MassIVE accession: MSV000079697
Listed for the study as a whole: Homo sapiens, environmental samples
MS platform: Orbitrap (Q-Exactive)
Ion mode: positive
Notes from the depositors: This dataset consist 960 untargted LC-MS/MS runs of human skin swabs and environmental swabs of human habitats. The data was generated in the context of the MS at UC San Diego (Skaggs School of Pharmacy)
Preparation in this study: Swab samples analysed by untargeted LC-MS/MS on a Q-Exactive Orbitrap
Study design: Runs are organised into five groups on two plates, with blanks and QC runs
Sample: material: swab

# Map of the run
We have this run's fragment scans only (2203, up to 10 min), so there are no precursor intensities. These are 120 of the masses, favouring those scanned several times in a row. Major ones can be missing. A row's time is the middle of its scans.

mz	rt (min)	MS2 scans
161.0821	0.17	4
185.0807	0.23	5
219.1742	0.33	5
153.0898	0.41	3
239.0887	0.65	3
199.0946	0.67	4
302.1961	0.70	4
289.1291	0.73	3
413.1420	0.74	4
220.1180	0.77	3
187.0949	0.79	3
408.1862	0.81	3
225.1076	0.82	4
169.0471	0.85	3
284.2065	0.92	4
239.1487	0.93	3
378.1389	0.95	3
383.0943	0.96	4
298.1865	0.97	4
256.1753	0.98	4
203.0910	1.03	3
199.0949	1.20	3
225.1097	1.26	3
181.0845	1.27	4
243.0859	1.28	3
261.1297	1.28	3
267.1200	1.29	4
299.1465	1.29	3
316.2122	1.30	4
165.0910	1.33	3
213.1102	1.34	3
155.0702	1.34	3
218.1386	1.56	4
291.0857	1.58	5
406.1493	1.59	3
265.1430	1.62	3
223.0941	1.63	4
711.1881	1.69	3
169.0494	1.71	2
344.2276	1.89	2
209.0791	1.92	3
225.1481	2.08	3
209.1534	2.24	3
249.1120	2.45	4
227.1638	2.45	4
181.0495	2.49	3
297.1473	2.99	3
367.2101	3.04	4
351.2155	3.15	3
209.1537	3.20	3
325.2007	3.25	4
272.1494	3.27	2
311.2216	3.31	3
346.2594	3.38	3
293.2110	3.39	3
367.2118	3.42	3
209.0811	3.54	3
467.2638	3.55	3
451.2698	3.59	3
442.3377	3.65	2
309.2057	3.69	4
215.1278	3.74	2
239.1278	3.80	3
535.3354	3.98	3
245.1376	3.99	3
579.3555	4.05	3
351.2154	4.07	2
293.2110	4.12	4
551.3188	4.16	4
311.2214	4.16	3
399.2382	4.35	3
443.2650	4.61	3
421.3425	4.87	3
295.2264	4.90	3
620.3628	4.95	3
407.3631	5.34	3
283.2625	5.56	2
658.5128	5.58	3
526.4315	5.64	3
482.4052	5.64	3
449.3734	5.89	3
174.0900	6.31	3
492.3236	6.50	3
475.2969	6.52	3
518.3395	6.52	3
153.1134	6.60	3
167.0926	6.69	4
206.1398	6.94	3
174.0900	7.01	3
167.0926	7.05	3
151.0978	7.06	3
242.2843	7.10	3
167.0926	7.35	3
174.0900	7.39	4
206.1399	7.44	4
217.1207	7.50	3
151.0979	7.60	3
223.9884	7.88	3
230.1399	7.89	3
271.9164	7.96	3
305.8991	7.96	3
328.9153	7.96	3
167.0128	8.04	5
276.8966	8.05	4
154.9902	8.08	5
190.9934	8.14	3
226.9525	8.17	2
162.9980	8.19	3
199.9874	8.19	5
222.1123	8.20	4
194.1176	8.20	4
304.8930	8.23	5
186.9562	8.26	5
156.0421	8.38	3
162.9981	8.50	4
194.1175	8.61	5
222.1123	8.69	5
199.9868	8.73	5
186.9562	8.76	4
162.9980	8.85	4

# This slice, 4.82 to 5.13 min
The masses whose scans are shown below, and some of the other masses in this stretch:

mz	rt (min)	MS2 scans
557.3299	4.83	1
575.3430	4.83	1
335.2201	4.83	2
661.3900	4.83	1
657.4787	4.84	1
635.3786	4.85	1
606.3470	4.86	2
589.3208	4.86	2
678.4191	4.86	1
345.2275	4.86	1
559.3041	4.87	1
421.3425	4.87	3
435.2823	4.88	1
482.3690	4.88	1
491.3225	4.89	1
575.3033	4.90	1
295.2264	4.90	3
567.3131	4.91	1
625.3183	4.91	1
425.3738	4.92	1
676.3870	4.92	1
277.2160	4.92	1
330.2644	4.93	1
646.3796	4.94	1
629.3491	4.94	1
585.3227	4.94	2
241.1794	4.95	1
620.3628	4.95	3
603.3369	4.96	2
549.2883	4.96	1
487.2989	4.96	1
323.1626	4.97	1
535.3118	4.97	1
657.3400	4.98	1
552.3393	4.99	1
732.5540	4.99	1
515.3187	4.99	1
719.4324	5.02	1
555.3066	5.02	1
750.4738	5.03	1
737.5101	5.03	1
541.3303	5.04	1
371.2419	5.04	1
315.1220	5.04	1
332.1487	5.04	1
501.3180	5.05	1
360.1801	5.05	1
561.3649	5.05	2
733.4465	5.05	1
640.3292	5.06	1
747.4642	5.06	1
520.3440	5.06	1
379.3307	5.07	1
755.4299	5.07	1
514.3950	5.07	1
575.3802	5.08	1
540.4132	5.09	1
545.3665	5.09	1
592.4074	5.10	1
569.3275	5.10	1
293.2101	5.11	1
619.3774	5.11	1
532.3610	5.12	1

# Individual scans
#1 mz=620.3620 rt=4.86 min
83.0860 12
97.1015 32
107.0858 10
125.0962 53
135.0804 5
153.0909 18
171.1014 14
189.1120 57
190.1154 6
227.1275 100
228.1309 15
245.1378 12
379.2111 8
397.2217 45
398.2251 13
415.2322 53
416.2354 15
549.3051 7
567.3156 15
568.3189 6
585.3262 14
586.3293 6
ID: Best ion formula, uncertain: C30H54NO12+.
Assigned peaks: 585.3262 = C30H49O11+ loss of H2O + NH3; 567.3156 = C30H47O10+ loss of 2 H2O + NH3; 549.3051 = C30H45O9+; 415.2322 = C21H35O8+; 397.2217 = C21H33O7+; 245.1378 = C12H21O5+; 227.1275 = C12H19O4+; 189.1120 = C9H17O4+; 171.1014 = C9H15O3+; 153.0909 = C9H13O2+; 135.0804 = C9H11O+; 107.0858 = C8H11+; 97.1015 = C7H13+; 83.0860 = C6H11+

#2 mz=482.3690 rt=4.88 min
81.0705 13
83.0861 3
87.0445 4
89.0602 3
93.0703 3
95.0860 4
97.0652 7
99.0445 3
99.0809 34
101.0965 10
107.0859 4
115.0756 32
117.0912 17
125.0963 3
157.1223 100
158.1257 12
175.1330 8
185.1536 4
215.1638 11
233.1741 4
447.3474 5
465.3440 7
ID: C24H52NO8+; most likely C24H48O8 as [M+NH4]+. No structure assigned.
Assigned peaks: 465.3440 = C24H49O8+ loss of NH3; 233.1741 = C12H25O4+; 215.1638 = C12H23O3+; 185.1536 = C11H21O2+; 175.1330 = C9H19O3+; 157.1223 = C9H17O2+; 117.0912 = C6H13O2+; 115.0756 = C6H11O2+; 107.0859 = C8H11+; 101.0965 = C6H13O+; 99.0809 = C6H11O+; 97.0652 = C6H9O+; 81.0705 = C6H9+

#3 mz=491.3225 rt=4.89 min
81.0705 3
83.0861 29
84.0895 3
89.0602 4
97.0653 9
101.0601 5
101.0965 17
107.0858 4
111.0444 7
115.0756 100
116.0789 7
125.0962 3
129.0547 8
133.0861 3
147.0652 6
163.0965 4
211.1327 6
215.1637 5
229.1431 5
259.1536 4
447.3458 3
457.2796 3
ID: Small ions: 129.0547 C6H9O3+, 115.0756 C6H11O2+, 111.0444 C6H7O2+, 101.0965 C6H13O+, 101.0601 C5H9O2+, 97.0653 C6H9O+, 83.0861 C6H11+. Tentative formulas, best first: C25H47O9+, score 0.22.

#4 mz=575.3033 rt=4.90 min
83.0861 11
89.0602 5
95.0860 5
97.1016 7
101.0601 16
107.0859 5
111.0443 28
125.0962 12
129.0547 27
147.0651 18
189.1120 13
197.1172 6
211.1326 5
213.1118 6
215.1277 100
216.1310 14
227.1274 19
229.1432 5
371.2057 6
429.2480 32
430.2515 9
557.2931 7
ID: Best ion formula, uncertain: C28H47O12+. Another ion of the same compound would help confirm this.
Assigned peaks: 429.2480 = C22H37O8+ loss of C6H10O4; 371.2057 = C19H31O7+; 229.1432 = C12H21O4+; 227.1274 = C12H19O4+; 215.1277 = C11H19O4+; 213.1118 = C11H17O4+; 211.1326 = C12H19O3+; 197.1172 = C11H17O3+; 189.1120 = C9H17O4+; 147.0651 = C6H11O4+; 129.0547 = C6H9O3+; 111.0443 = C6H7O2+; 107.0859 = C8H11+; 101.0601 = C5H9O2+; 97.1016 = C7H13+; 95.0860 = C7H11+; 89.0602 = C4H9O2+; 83.0861 = C6H11+

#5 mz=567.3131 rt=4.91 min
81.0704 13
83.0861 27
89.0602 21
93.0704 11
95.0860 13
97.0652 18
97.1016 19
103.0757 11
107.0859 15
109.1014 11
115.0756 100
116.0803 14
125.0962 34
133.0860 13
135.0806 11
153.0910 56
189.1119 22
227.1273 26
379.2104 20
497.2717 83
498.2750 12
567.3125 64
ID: Best ion formula, uncertain: C28H48NaO10+. Another ion of the same compound would help confirm this.
Assigned peaks: 567.3125 = precursor; 497.2717 = C24H42NaO9+ loss of C4H6O; 379.2104 = C19H32NaO6+ loss of C9H16O4; 227.1273 = C12H19O4+; 189.1119 = C9H17O4+; 153.0910 = C9H13O2+; 135.0806 = C9H11O+; 115.0756 = C6H11O2+; 109.1014 = C8H13+; 107.0859 = C8H11+; 103.0757 = C5H11O2+; 97.1016 = C7H13+; 97.0652 = C6H9O+; 95.0860 = C7H11+; 93.0704 = C7H9+; 89.0602 = C4H9O2+; 83.0861 = C6H11+; 81.0704 = C6H9+

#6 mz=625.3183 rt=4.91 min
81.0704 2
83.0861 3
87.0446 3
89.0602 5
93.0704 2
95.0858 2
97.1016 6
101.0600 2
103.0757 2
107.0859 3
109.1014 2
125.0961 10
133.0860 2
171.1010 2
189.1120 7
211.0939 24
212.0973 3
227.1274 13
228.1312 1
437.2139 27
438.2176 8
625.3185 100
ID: Best ion formula, uncertain: C30H50NaO12+.
Assigned peaks: 625.3185 = precursor; 437.2139 = C21H34NaO8+ loss of C9H16O4; 227.1274 = C12H19O4+; 211.0939 = C9H16NaO4+; 189.1120 = C9H17O4+; 171.1010 = C9H15O3+; 109.1014 = C8H13+; 107.0859 = C8H11+; 103.0757 = C5H11O2+; 101.0600 = C5H9O2+; 97.1016 = C7H13+; 95.0858 = C7H11+; 93.0704 = C7H9+; 89.0602 = C4H9O2+; 87.0446 = C4H7O2+; 83.0861 = C6H11+; 81.0704 = C6H9+

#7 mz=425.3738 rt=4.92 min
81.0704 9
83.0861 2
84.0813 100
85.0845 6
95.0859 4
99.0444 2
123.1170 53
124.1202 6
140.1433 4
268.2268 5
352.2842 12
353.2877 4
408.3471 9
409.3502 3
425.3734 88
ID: C25H49N2O3+; most likely C25H48N2O3 as [M+H]+. No structure assigned.
Possible structures for C25H48N2O3 [M+H]+ (probability): CC1(C)CC(NC(=O)CCCCCCCCCCCCCCC(=O)O)CC(C)(C)N1 (in silico), p=7%; CCCCCCCCCCCCC(CC(=O)O)C(=O)NC1CC(C)(C)NC(C)(C)C1, p=4%; not listed, p=89%
Assigned peaks: 425.3734 = precursor; 408.3471 = C25H46NO3+ loss of NH3; 352.2842 = C21H38NO3+ loss of C4H11N; 268.2268 = C16H30NO2+ loss of C9H19NO; 140.1433 = C9H18N+; 123.1170 = C9H15+; 84.0813 = C5H10N+; 81.0704 = C6H9+

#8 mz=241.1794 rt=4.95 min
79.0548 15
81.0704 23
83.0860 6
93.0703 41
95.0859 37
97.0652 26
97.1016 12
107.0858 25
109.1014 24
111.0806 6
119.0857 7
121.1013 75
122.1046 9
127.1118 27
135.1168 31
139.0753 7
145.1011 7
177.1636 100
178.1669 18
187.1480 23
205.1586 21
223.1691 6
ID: Level 3: related to the [M+H-H2O]+ ion of Brassylic acid, O=C(O)CCCCCCCCCCCC(=O)O, with +CH2 (+14.0157 Da). Ion formula C14H25O3+. The link is tentative.
Assigned peaks: 223.1691 = C14H23O2+ loss of H2O; 205.1586 = C14H21O+ loss of 2 H2O; 187.1480 = C14H19+ loss of 3 H2O; 177.1636 = C13H21+ loss of CH2O2 + H2O; 145.1011 = C11H13+; 135.1168 = C10H15+ loss of C4H10O3; 121.1013 = C9H13+ loss of C5H12O3; 119.0857 = C9H11+; 111.0806 = C7H11O+ loss of C7H14O2; 109.1014 = C8H13+ loss of C6H12O3; 107.0858 = C8H11+ loss of C6H14O3; 97.1016 = C7H13+ loss of C7H12O3; 97.0652 = C6H9O+ loss of C8H16O2; 95.0859 = C7H11+ loss of C7H14O3; 93.0703 = C7H9+ loss of C7H16O3; 83.0860 = C6H11+ loss of C8H14O3; 81.0704 = C6H9+ loss of C8H16O3; 79.0548 = C6H7+ loss of C8H18O3

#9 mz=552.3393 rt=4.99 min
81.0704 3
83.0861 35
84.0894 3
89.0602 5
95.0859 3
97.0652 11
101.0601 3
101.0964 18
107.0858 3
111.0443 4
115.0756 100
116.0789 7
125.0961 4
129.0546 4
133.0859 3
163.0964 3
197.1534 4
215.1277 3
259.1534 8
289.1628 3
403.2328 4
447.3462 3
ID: Small ions: 115.0756 C6H11O2+, 101.0964 C6H13O+, 97.0652 C6H9O+, 89.0602 C4H9O2+, 83.0861 C6H11+. Tentative formulas, best first: C26H50NO11+, score 0.12.

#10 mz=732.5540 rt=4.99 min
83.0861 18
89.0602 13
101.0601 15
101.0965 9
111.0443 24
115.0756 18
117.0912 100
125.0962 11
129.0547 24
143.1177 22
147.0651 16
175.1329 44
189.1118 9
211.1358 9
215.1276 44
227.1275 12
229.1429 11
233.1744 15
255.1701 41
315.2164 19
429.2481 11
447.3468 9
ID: [M+NH4]+ of C40H75O8P; a weak lead is CCCCCCCCC=CCCCCCCCC(=O)OCC(COP(=O)(O)OC)OC(=O)CCCCCCCC=CCCCCCCCC or something close to it.
Assigned peaks: 315.2164 = C17H31O5+; 233.1744 = C12H25O4+; 229.1429 = C12H21O4+; 227.1275 = C12H19O4+; 215.1276 = C11H19O4+; 189.1118 = C9H17O4+; 175.1329 = C9H19O3+; 147.0651 = C6H11O4+; 129.0547 = C6H9O3+; 117.0912 = C6H13O2+; 115.0756 = C6H11O2+; 111.0443 = C6H7O2+; 101.0965 = C6H13O+; 101.0601 = C5H9O2+; 83.0861 = C6H11+

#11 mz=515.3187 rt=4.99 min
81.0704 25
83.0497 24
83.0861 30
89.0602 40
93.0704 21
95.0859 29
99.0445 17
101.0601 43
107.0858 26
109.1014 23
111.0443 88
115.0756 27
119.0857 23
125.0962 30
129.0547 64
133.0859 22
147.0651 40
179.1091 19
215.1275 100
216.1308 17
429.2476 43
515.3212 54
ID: Best ion formula, uncertain: C27H47O9+. This scan alone may not settle the call.
Assigned peaks: 515.3212 = precursor; 429.2476 = C22H37O8+ loss of C5H10O; 215.1275 = C11H19O4+; 147.0651 = C6H11O4+; 129.0547 = C6H9O3+; 119.0857 = C9H11+; 115.0756 = C6H11O2+; 111.0443 = C6H7O2+; 109.1014 = C8H13+; 107.0858 = C8H11+; 101.0601 = C5H9O2+; 99.0445 = C5H7O2+; 95.0859 = C7H11+; 93.0704 = C7H9+; 89.0602 = C4H9O2+; 83.0861 = C6H11+; 83.0497 = C5H7O+; 81.0704 = C6H9+

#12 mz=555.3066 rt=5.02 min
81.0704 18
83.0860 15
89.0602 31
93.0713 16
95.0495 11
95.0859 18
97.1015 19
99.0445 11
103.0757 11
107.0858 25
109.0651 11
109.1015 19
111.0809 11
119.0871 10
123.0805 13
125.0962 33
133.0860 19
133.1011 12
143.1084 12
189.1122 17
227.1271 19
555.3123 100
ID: Small ions: 123.0805 C8H11O+, 111.0809 C7H11O+, 109.1015 C8H13+, 109.0651 C7H9O+, 107.0858 C8H11+, 103.0757 C5H11O2+, 99.0445 C5H7O2+, 97.1015 C7H13+, 95.0859 C7H11+, 95.0495 C6H7O+, 89.0602 C4H9O2+, 83.0860 C6H11+, 81.0704 C6H9+. Tentative formulas, best first: C31H43N2O7+, score 0.42.

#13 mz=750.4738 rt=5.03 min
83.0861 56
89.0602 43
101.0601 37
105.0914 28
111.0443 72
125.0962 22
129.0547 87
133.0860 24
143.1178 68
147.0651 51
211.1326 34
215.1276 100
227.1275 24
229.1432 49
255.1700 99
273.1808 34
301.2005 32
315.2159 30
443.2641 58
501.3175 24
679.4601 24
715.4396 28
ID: Mass differences fit H2O + NH3 to 715.4396. Small ions: 143.1178 C7H15N2O+, 129.0547 C6H9O3+, 111.0443 C6H7O2+, 105.0914 C5H13O2+, 101.0601 C5H9O2+, 89.0602 C4H9O2+, 83.0861 C6H11+.

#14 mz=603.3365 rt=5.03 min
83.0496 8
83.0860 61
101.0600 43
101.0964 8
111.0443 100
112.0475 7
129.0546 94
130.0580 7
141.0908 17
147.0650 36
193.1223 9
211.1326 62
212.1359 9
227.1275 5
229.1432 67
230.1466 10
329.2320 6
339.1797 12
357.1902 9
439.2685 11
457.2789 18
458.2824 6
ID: Best ion formula, uncertain: C30H51O12+.
Assigned peaks: 457.2789 = C24H41O8+ loss of C6H10O4; 439.2685 = C24H39O7+ loss of C6H12O5; 357.1902 = C18H29O7+; 339.1797 = C18H27O6+; 329.2320 = C18H33O5+; 229.1432 = C12H21O4+; 227.1275 = C12H19O4+; 211.1326 = C12H19O3+; 193.1223 = C12H17O2+; 147.0650 = C6H11O4+; 141.0908 = C8H13O2+; 129.0546 = C6H9O3+; 111.0443 = C6H7O2+; 101.0964 = C6H13O+; 101.0600 = C5H9O2+; 83.0860 = C6H11+; 83.0496 = C5H7O+

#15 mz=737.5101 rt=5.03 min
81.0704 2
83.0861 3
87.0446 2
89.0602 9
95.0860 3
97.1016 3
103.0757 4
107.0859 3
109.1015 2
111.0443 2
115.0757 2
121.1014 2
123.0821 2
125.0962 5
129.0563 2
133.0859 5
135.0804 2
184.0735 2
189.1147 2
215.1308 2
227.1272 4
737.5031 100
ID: Appears at about the same time as scan 10, and the two masses fit one molecule, C40H75O8P, as [M+NH4]+ there and [M+Na]+ here. Without that clue: Small ions: 135.0804 C9H11O+, 121.1014 C9H13+, 115.0757 C6H11O2+, 111.0443 C6H7O2+, 109.1015 C8H13+, 107.0859 C8H11+, 103.0757 C5H11O2+, 97.1016 C7H13+, 95.0860 C7H11+, 89.0602 C4H9O2+, 87.0446 C4H7O2+, 83.0861 C6H11+, 81.0704 C6H9+.

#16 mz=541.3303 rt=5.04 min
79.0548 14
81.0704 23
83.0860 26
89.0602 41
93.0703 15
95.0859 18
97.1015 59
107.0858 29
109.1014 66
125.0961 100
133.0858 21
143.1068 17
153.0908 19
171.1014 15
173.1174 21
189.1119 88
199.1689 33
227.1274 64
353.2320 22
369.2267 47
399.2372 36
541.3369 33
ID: Tentative formulas, best first: C28H49N2O6S+, score 0.64; C29H50O7P+, score 0.35. The first would be C28H48N2O6S as [M+H]+. Assuming C28H49N2O6S+: assigned product ions: 399.2372 C25H35O2S+, 369.2267 C20H33O6+, 353.2320 C20H33O5+, 227.1274 C12H19O4+, 199.1689 C12H23O2+, 189.1119 C9H17O4+, 173.1174 C9H17O3+, 171.1014 C9H15O3+, 153.0908 C9H13O2+, 143.1068 C8H15O2+, 109.1014 C8H13+, 107.0858 C8H11+, 97.1015 C7H13+, 95.0859 C7H11+, 93.0703 C7H9+, 83.0860 C6H11+, 81.0704 C6H9+, 79.0548 C6H7+.

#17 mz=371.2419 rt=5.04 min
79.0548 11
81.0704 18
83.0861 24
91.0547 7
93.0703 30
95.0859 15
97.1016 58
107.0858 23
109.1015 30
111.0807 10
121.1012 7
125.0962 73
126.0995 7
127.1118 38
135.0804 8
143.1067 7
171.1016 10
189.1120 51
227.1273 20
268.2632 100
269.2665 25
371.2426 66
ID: C20H35O6+; most likely C20H34O6 as [M+H]+. No structure assigned.
Assigned peaks: 371.2426 = precursor; 227.1273 = C12H19O4+ loss of C8H16O2; 189.1120 = C9H17O4+ loss of C11H18O2; 171.1016 = C9H15O3+; 143.1067 = C8H15O2+; 135.0804 = C9H11O+; 127.1118 = C8H15O+; 121.1012 = C9H13+; 111.0807 = C7H11O+; 109.1015 = C8H13+; 107.0858 = C8H11+; 97.1016 = C7H13+; 95.0859 = C7H11+; 93.0703 = C7H9+; 91.0547 = C7H7+; 83.0861 = C6H11+; 81.0704 = C6H9+; 79.0548 = C6H7+

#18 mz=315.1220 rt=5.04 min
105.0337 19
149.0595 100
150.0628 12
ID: Likely Diethylene glycol dibenzoate, O=C(OCCOCCOC(=O)c1ccccc1)c1ccccc1 or a close isomer (C18H18O5, [M+H]+).
Possible structures for C18H18O5 [M+H]+ (probability): Diethylene glycol dibenzoate, O=C(OCCOCCOC(=O)c1ccccc1)c1ccccc1, p=42%; not listed, p=58%
Assigned peaks: 149.0595 = C9H9O2+ loss of C9H10O3; 105.0337 = C7H5O+

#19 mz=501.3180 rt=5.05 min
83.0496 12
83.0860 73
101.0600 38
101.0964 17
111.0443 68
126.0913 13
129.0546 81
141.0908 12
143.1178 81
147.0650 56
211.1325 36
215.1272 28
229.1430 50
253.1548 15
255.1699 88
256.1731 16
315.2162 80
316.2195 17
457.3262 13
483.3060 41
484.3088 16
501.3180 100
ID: Small ions: 143.1178 C7H15N2O+, 129.0546 C6H9O3+, 126.0913 C7H12NO+, 111.0443 C6H7O2+, 101.0964 C6H13O+, 101.0600 C5H9O2+, 83.0860 C6H11+, 83.0496 C5H7O+. Tentative formulas, best first: C25H45N2O8+, score 0.23.

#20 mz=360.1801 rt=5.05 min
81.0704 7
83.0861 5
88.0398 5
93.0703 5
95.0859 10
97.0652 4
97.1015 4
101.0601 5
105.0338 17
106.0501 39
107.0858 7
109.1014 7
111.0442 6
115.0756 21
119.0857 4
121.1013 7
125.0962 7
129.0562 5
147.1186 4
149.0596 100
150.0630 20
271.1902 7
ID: Best ion formula, uncertain: C20H26NO5+. This scan alone may not settle the call.
Assigned peaks: 149.0596 = C9H9O2+; 121.1013 = C9H13+; 119.0857 = C9H11+; 115.0756 = C6H11O2+; 111.0442 = C6H7O2+; 109.1014 = C8H13+; 107.0858 = C8H11+; 105.0338 = C7H5O+; 101.0601 = C5H9O2+; 97.1015 = C7H13+; 97.0652 = C6H9O+; 95.0859 = C7H11+; 93.0703 = C7H9+; 83.0861 = C6H11+; 81.0704 = C6H9+

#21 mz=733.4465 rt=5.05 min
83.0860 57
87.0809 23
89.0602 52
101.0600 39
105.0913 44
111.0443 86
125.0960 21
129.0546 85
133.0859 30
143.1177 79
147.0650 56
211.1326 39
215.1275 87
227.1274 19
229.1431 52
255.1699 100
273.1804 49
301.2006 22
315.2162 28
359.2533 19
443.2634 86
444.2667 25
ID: Small ions: 143.1177 C7H15N2O+, 129.0546 C6H9O3+, 111.0443 C6H7O2+, 105.0913 C5H13O2+, 101.0600 C5H9O2+, 89.0602 C4H9O2+, 87.0809 C5H11O+, 83.0860 C6H11+. Tentative formulas, best first: C36H65N2O13+, score 0.46.

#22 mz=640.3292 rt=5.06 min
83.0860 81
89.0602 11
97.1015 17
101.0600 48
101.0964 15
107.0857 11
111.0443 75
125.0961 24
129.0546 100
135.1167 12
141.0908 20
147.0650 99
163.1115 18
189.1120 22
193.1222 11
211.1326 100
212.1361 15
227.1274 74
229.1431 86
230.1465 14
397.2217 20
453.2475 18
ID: Small ions: 141.0908 C8H13O2+, 135.1167 C10H15+, 129.0546 C6H9O3+, 111.0443 C6H7O2+, 107.0857 C8H11+, 101.0964 C6H13O+, 101.0600 C5H9O2+, 97.1015 C7H13+, 89.0602 C4H9O2+, 83.0860 C6H11+. Tentative formulas, best first: C36H50NO7S+, score 0.13.

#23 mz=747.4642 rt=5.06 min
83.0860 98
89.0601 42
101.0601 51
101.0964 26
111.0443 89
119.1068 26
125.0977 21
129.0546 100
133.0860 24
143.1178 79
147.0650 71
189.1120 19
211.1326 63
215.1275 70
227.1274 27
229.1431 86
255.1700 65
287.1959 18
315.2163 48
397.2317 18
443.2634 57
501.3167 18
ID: Small ions: 143.1178 C7H15N2O+, 129.0546 C6H9O3+, 119.1068 C6H15O2+, 111.0443 C6H7O2+, 101.0964 C6H13O+, 101.0601 C5H9O2+, 89.0601 C4H9O2+, 83.0860 C6H11+. Tentative formulas, best first: C37H67N2O13+, score 0.08.

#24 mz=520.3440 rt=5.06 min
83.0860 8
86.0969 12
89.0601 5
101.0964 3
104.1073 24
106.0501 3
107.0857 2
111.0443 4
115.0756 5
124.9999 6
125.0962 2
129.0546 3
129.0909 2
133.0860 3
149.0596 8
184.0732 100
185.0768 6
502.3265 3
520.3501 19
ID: Small ions: 104.1073 C5H14NO+, 86.0969 C5H12N+, 83.0860 C6H11+.

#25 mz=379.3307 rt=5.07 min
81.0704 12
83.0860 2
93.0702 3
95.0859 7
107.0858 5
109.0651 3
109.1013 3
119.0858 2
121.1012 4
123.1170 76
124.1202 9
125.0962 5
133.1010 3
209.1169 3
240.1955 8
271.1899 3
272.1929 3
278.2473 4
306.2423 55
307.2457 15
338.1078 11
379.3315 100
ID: Small ions: 123.1170 C9H15+, 121.1012 C9H13+, 107.0858 C8H11+, 95.0859 C7H11+, 81.0704 C6H9+. Tentative formulas, best first: C23H43N2O2+, score 0.26.

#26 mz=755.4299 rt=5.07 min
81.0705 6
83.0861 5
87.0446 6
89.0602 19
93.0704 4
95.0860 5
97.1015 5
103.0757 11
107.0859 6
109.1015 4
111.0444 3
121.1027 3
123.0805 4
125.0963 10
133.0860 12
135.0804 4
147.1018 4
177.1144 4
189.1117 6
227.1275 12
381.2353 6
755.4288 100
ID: Small ions: 147.1018 C7H15O3+, 135.0804 C9H11O+, 123.0805 C8H11O+, 111.0444 C6H7O2+, 109.1015 C8H13+, 107.0859 C8H11+, 103.0757 C5H11O2+, 97.1015 C7H13+, 95.0860 C7H11+, 93.0704 C7H9+, 89.0602 C4H9O2+, 87.0446 C4H7O2+, 83.0861 C6H11+, 81.0705 C6H9+.

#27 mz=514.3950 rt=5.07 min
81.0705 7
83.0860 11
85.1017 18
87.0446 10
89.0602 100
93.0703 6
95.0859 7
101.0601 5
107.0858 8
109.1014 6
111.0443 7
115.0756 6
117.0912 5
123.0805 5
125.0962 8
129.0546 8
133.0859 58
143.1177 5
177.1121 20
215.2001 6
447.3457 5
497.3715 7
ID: [M+NH4]+ of C25H52O9; best candidate, uncertain: CCCCCCCCCOCCOCCOCCOCCOCCOCCOCCOCCO. This scan alone may not settle the call.
Possible structures for C25H52O9 [M+NH4]+ (probability): CCCCCCCCCOCCOCCOCCOCCOCCOCCOCCOCCO, p=54%; not listed, p=46%
Assigned peaks: 215.2001 = C13H27O2+; 177.1121 = C8H17O4+; 129.0546 = C6H9O3+; 123.0805 = C8H11O+; 117.0912 = C6H13O2+; 115.0756 = C6H11O2+; 111.0443 = C6H7O2+; 109.1014 = C8H13+; 107.0858 = C8H11+; 101.0601 = C5H9O2+; 95.0859 = C7H11+; 93.0703 = C7H9+; 89.0602 = C4H9O2+; 87.0446 = C4H7O2+; 85.1017 = C6H13+; 83.0860 = C6H11+; 81.0705 = C6H9+

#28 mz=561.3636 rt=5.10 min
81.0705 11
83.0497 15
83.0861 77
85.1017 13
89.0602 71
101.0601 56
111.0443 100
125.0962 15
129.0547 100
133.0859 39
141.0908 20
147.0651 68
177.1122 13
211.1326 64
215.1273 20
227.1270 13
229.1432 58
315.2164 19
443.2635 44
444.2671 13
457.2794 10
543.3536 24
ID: Mass differences fit H2O to 543.3536. Tentative formulas, best first: C29H53O10+, score 0.72; C30H49N4O6+, score 0.25. The first would be C29H52O10 as [M+H]+. Assuming C29H53O10+: assigned ions: 543.3536 C29H51O9+, 457.2794 C24H41O8+, 443.2635 C23H39O8+, 315.2164 C17H31O5+, 229.1432 C12H21O4+, 215.1273 C11H19O4+, 211.1326 C12H19O3+, 177.1122 C8H17O4+, 147.0651 C6H11O4+, 141.0908 C8H13O2+, 129.0547 C6H9O3+, 111.0443 C6H7O2+, 101.0601 C5H9O2+, 89.0602 C4H9O2+, 85.1017 C6H13+, 83.0861 C6H11+, 83.0497 C5H7O+, 81.0705 C6H9+.

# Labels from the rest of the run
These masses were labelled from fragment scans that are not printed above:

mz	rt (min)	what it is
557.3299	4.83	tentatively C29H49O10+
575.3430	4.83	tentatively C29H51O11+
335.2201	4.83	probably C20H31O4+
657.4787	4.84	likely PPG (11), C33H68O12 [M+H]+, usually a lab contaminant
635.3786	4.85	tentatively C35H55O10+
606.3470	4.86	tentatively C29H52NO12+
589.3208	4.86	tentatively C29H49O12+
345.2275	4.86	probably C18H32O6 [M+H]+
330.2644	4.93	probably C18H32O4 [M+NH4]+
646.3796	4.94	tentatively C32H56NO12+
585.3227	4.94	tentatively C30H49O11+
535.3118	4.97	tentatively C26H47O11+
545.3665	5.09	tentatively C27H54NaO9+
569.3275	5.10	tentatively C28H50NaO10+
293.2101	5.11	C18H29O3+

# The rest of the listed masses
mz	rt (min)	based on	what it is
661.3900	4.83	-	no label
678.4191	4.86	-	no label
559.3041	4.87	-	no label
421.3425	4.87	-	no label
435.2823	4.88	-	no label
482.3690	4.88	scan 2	probably C24H48O8 [M+NH4]+
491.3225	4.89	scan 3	no label
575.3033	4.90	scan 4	tentatively C28H47O12+
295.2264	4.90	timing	probably [M+H-H2O]+ of the molecule that gives 330.2644 (C18H32O4)
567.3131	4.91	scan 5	tentatively C28H48NaO10+
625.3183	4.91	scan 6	tentatively C30H50NaO12+
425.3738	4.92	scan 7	probably C25H48N2O3 [M+H]+
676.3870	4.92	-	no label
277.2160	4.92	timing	probably [M+H-2H2O]+ of the molecule that gives 330.2644 (C18H32O4)
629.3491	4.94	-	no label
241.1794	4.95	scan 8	C14H25O3+
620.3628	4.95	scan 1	tentatively C30H54NO12+
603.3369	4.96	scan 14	tentatively C30H51O12+
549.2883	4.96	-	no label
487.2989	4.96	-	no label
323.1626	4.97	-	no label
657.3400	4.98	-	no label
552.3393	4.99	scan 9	no label
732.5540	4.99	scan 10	tentatively CCCCCCCCC=CCCCCCCCC(=O)OCC(COP(=O)(O)OC)OC(=O)CCCCCCCC=CCCCCCCCC or an isomer, C40H75O8P [M+NH4]+
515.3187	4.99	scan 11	tentatively C27H47O9+
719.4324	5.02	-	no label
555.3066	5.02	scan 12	no label
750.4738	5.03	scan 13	no label
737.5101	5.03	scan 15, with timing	probably [M+Na]+ of the molecule that gives 732.5540 (C40H75O8P)
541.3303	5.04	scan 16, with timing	probably [M+2Na-H]+ of the molecule that gives 514.3950 (tentatively CCCCCCCCCOCCOCCOCCOCCOCCOCCOCCOCCO), usually a lab contaminant
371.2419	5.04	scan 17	probably C20H34O6 [M+H]+
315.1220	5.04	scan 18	likely Diethylene glycol dibenzoate or an isomer, C18H18O5 [M+H]+, usually a lab contaminant
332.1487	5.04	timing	probably [M+NH4]+ of the molecule that gives 315.1220 (likely Diethylene glycol dibenzoate or an isomer), usually a lab contaminant
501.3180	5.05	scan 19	no label
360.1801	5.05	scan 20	tentatively C20H26NO5+
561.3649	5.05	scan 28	no label
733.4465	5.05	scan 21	no label
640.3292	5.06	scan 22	no label
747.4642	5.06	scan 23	no label
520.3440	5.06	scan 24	no label
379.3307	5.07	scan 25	no label
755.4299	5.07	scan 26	no label
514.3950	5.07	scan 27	tentatively CCCCCCCCCOCCOCCOCCOCCOCCOCCOCCOCCO, C25H52O9 [M+NH4]+, usually a lab contaminant
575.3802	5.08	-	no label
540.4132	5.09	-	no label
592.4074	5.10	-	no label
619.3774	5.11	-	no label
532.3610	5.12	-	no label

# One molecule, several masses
- At 4.93 min, 3 masses probably come from one molecule, C18H32O4: 330.2644 [M+NH4]+, 295.2264 [M+H-H2O]+ and 277.2160 [M+H-2H2O]+.
- At 4.99 min, 2 masses probably come from one molecule, tentatively CCCCCCCCC=CCCCCCCCC(=O)OCC(COP(=O)(O)OC)OC(=O)CCCCCCCC=CCCCCCCCC or an isomer (C40H75O8P): 732.5540 [M+NH4]+ and 737.5101 [M+Na]+.
- At 5.04 min, 2 masses probably come from one molecule, likely Diethylene glycol dibenzoate or an isomer (C18H18O5), usually a lab contaminant: 315.1220 [M+H]+ and 332.1487 [M+NH4]+.
- At 5.07 min, 2 masses probably come from one molecule, tentatively CCCCCCCCCOCCOCCOCCOCCOCCOCCOCCOCCO (C25H52O9), usually a lab contaminant: 514.3950 [M+NH4]+ and 541.3303 [M+2Na-H]+.